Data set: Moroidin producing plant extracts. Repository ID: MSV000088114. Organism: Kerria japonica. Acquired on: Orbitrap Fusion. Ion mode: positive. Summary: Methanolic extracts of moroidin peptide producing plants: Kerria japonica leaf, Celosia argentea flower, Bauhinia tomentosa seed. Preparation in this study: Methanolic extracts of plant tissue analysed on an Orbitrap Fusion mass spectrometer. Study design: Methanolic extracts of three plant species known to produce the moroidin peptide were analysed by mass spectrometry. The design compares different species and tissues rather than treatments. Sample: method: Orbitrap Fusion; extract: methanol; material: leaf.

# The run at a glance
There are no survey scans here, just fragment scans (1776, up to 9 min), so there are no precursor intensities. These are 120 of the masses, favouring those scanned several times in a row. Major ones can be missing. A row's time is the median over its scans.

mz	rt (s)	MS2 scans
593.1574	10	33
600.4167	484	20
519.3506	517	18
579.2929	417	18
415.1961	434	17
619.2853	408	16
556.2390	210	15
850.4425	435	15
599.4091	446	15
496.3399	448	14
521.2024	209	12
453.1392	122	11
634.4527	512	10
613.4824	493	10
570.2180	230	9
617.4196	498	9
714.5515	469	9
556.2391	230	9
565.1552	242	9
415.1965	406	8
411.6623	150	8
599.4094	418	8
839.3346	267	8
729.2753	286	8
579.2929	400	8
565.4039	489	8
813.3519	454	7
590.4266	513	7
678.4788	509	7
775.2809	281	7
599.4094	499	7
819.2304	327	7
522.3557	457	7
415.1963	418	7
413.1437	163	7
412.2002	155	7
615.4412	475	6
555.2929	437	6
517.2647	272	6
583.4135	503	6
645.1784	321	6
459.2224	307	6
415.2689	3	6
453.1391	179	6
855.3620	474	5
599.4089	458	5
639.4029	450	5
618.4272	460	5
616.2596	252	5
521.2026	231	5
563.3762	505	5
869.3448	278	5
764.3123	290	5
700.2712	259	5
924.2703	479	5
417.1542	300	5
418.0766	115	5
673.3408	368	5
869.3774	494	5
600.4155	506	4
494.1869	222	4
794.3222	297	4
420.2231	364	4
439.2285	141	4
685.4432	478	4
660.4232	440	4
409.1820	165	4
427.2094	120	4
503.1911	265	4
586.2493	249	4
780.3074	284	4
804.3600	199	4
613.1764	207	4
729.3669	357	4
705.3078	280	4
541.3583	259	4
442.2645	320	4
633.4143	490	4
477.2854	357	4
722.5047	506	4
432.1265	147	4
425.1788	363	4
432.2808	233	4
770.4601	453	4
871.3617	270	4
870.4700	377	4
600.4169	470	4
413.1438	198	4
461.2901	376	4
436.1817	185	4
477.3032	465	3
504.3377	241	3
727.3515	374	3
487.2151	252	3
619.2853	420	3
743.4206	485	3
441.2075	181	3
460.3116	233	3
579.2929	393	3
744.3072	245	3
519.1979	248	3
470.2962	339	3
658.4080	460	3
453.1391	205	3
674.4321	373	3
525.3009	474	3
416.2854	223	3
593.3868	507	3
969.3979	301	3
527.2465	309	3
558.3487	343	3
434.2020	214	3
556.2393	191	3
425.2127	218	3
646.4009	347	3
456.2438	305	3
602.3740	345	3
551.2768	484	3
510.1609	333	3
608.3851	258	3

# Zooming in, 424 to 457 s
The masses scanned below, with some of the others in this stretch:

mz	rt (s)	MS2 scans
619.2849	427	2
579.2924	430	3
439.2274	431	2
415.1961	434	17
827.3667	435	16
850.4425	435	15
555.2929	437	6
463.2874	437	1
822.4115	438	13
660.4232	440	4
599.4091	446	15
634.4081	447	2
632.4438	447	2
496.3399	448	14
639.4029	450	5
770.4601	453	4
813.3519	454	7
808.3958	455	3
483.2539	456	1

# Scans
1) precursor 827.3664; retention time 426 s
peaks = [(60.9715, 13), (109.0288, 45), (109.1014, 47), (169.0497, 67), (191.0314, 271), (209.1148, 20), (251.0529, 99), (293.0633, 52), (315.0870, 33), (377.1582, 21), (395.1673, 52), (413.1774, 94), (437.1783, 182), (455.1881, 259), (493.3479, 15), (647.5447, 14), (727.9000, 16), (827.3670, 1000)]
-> Likely formula C38H60O18 ([M+Na]+, ion C38H60NaO18+). (p = 0.86)

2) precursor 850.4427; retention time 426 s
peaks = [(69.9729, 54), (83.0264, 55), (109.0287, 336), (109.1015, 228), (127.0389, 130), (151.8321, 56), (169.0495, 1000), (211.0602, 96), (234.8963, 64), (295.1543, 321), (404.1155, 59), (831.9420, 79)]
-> Fragments: 169.0495 C8H9O4+, 109.0287 C6H5O2+. Likely formula C40H64O18 ([M+NH4]+, ion C40H68NO18+). (p = 0.87)

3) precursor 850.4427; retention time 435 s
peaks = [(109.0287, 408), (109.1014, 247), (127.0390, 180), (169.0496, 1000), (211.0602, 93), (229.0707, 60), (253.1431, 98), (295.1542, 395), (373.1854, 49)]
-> Fragments: 295.1542 C16H23O5+, 169.0496 C8H9O4+, 109.1014 C8H13+, 109.0287 C6H5O2+. Likely formula C40H64O18 ([M+NH4]+, ion C40H68NO18+). (p = 0.88)

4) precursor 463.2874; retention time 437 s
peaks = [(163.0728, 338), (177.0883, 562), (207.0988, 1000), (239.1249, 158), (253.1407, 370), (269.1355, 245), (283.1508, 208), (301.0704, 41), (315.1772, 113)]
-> Best ion formula, uncertain: C19H39N6O7+. (p = 0.58)

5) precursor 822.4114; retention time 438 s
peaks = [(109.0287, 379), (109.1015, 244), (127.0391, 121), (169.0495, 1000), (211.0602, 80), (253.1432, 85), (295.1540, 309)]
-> Likely formula C38H60O18 ([M+NH4]+, ion C38H64NO18+). (p = 0.93)

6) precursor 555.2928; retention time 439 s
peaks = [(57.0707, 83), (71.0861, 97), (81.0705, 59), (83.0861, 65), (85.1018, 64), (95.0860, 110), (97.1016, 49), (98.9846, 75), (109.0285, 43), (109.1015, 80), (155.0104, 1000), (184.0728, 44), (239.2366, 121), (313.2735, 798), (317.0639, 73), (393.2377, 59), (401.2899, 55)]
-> Probably LPI 16:0, C25H49O12P, as [M+H-H2O]+. (p = 0.83)

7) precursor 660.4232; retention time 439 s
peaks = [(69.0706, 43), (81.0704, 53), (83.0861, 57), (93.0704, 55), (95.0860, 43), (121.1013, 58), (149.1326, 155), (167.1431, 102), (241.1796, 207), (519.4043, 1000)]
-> Fragments: 519.4043 C32H55O5+, 241.1796 C14H25O3+, 167.1431 C11H19O+, 149.1326 C11H17+, 121.1013 C9H13+, 83.0861 C6H11+. Composition C34H63NO9P+; not identified further. (p = 0.92) Likely class: Glycerophospholipids.

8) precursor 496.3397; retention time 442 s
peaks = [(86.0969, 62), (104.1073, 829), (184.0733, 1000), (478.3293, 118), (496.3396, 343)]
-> Lipid: LPC 16:0 (C24H50NO7P, [M+H]+).

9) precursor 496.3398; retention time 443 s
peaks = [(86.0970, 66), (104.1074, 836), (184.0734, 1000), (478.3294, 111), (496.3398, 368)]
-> Lipid: LPC 16:0 (C24H50NO7P, [M+H]+).

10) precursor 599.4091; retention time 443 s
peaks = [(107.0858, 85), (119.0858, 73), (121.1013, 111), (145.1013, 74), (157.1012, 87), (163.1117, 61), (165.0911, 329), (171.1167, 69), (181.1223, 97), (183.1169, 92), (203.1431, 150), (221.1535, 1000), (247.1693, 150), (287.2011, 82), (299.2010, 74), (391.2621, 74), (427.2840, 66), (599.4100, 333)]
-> Best ion formula, uncertain: C40H55O4+. (p = 0.81)

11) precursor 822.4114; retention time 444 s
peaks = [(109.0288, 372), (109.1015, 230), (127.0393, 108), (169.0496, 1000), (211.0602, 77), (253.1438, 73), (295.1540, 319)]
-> Likely formula C38H60O18 ([M+NH4]+, ion C38H64NO18+). (p = 0.93)

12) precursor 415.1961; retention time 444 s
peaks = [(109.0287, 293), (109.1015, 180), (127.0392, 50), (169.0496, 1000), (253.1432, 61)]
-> Assigned product ions: 253.1432 C14H21O4+, 169.0496 C8H9O4+, 127.0392 C6H7O3+, 109.1015 C8H13+, 109.0287 C6H5O2+. Composition C20H31O9+; not identified further. (p = 0.99)

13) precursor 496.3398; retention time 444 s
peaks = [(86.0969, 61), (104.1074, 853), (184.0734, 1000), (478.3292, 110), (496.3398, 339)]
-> Level 3: LPC 16:0 | C24H50NO7P | [M+H]+.

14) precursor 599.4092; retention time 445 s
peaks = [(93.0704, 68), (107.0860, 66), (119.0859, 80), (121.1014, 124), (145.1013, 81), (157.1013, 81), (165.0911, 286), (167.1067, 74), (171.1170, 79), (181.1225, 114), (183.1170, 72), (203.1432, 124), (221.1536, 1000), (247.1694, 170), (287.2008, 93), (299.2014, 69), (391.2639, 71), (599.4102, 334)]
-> Best ion formula, uncertain: C40H55O4+. (p = 0.81)

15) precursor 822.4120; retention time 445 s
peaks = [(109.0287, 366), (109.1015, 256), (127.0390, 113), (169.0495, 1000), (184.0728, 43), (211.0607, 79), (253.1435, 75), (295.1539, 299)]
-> Likely formula C38H60O18 ([M+NH4]+, ion C38H64NO18+). (p = 0.93)

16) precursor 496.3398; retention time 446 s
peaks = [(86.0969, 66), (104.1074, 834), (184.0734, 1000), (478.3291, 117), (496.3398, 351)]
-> Fragment formulas: 478.3291 C24H49NO6P+, 184.0734 C5H15NO4P+, 104.1074 C5H14NO+, 86.0969 C5H12N+. Lipid: LPC 16:0 (C24H50NO7P, [M+H]+).

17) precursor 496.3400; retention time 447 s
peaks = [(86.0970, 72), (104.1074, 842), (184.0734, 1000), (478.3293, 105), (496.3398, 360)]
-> Fragments: 184.0734 C5H15NO4P+, 104.1074 C5H14NO+. Lipid: LPC 16:0 (C24H50NO7P, [M+H]+). The spectrum gives chain length, not branching or attachment site.

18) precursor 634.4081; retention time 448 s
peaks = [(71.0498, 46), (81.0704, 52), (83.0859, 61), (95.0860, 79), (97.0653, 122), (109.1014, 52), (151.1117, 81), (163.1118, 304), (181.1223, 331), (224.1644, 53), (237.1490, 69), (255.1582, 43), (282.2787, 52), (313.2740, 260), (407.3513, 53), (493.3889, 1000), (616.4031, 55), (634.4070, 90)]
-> Mass differences fit C2H8NO4P to 493.3889. Assigned product ions: 493.3889 C30H53O5+, 313.2740 C19H37O3+, 181.1223 C11H17O2+, 163.1118 C11H15O+. Best ion formula, uncertain: C32H61NO9P+. (p = 0.86)

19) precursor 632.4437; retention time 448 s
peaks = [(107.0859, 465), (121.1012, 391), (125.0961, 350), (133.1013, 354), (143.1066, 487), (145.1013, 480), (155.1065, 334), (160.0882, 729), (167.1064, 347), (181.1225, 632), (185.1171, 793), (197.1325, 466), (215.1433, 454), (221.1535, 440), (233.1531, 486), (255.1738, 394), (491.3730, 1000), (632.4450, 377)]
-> Fragments with one fitting formula: 145.1013 C11H13+, 143.1066 C8H15O2+, 133.1013 C10H13+, 121.1012 C9H13+, 107.0859 C8H11+. No formula scored well. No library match.

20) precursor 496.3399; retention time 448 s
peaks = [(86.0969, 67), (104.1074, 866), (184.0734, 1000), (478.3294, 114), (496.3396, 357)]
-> Level 3: LPC 16:0 | C24H50NO7P | [M+H]+. The spectrum gives chain length, not branching or attachment site.

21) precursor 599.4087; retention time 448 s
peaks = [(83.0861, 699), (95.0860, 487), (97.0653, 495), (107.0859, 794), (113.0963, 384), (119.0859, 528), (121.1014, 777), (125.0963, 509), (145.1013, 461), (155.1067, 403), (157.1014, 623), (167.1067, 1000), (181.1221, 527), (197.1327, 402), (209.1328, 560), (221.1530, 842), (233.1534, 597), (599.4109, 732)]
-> Composition C40H55O4+; not identified further. (p = 0.91) Likely class: Prenol lipids.

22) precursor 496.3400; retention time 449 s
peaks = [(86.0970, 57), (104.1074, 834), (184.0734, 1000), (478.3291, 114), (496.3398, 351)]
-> Fragments: 184.0734 C5H15NO4P+, 104.1074 C5H14NO+. LPC 16:0, C24H50NO7P, [M+H]+; lysophosphatidylcholine by its class-specific fragments.

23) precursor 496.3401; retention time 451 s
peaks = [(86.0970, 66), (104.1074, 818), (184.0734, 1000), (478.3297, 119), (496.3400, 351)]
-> [M+H]+ of LPC 16:0, C24H50NO7P (rule-based lipid annotation).

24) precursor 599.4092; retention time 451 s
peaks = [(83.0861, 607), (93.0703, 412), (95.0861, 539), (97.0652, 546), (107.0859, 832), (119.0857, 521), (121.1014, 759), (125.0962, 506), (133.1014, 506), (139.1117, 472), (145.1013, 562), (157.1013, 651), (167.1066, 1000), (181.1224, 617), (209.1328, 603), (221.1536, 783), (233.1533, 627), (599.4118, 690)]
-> Best ion formula, uncertain: C40H55O4+. (p = 0.76)

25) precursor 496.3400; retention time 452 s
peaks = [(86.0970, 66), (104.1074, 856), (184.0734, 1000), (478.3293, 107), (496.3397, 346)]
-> Assigned product ions: 184.0734 C5H15NO4P+, 104.1074 C5H14NO+. LPC 16:0, C24H50NO7P, [M+H]+; lysophosphatidylcholine by its class-specific fragments.

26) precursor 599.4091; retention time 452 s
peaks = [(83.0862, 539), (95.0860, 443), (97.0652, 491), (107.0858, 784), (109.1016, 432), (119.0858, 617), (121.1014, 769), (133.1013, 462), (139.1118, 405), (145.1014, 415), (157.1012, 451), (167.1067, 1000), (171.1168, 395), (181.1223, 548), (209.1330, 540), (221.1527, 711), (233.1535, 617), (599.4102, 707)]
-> Composition C40H55O4+; not identified further. (p = 0.91) Likely class: Prenol lipids.

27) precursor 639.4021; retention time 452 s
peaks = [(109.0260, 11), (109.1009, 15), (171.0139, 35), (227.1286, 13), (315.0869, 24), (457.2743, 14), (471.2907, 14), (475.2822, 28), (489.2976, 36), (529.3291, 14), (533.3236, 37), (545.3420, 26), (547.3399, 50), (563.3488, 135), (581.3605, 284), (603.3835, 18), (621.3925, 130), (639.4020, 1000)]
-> Mass differences fit H2O to 621.3925. Fragments with one fitting formula: 109.1009 C8H13+. No formula scored well. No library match.

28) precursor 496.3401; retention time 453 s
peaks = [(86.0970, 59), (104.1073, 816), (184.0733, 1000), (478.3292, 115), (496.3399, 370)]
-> Peaks explained: 184.0733 C5H15NO4P+, 104.1073 C5H14NO+. LPC 16:0, C24H50NO7P, [M+H]+; lysophosphatidylcholine by its class-specific fragments.

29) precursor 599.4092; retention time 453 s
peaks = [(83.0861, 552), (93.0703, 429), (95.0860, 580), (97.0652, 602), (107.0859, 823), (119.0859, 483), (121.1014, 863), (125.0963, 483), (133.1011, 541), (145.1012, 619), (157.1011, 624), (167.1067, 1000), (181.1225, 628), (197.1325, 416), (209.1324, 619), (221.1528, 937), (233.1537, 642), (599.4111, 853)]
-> Composition C40H55O4+; not identified further. (p = 0.91) Likely class: Prenol lipids.

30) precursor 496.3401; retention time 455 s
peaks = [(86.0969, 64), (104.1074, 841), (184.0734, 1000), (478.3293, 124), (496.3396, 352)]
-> Lipid: LPC 16:0 (C24H50NO7P, [M+H]+).

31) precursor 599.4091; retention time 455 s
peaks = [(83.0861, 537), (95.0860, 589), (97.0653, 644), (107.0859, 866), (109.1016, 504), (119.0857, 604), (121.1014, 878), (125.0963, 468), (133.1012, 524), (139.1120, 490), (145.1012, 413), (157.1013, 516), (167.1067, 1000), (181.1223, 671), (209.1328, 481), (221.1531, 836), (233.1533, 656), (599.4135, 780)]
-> Fragment formulas: 221.1531 C14H21O2+, 167.1067 C10H15O2+, 121.1014 C9H13+, 107.0859 C8H11+. Composition C40H55O4+; not identified further. (p = 0.91) Likely class: Prenol lipids.

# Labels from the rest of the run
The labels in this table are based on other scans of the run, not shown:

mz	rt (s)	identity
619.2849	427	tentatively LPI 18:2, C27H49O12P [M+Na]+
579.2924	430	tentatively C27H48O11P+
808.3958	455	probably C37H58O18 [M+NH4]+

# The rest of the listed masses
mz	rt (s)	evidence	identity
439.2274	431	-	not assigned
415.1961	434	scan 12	C20H31O9+
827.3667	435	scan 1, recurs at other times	probably C38H60O18 [M+Na]+ (perhaps background, or a peak's tail)
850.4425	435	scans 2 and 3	probably C40H64O18 [M+NH4]+
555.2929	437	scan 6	likely LPI 16:0, C25H49O12P [M+H-H2O]+
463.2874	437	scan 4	tentatively C19H39N6O7+
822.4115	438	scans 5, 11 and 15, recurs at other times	probably C38H60O18 [M+NH4]+ (perhaps background, or a peak's tail)
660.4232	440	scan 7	C34H63NO9P+
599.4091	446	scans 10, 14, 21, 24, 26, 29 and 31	tentatively C40H55O4+
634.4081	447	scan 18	tentatively C32H61NO9P+
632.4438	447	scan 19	not assigned
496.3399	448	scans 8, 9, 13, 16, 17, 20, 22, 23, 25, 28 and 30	LPC 16:0, C24H50NO7P [M+H]+
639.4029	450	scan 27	not assigned
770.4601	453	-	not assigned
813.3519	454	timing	probably [M+Na]+ of the molecule that gives 808.3958 (C37H58O18)
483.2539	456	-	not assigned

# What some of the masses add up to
- At 455 s, 2 masses probably come from one molecule, C37H58O18: 808.3958 [M+NH4]+ and 813.3519 [M+Na]+.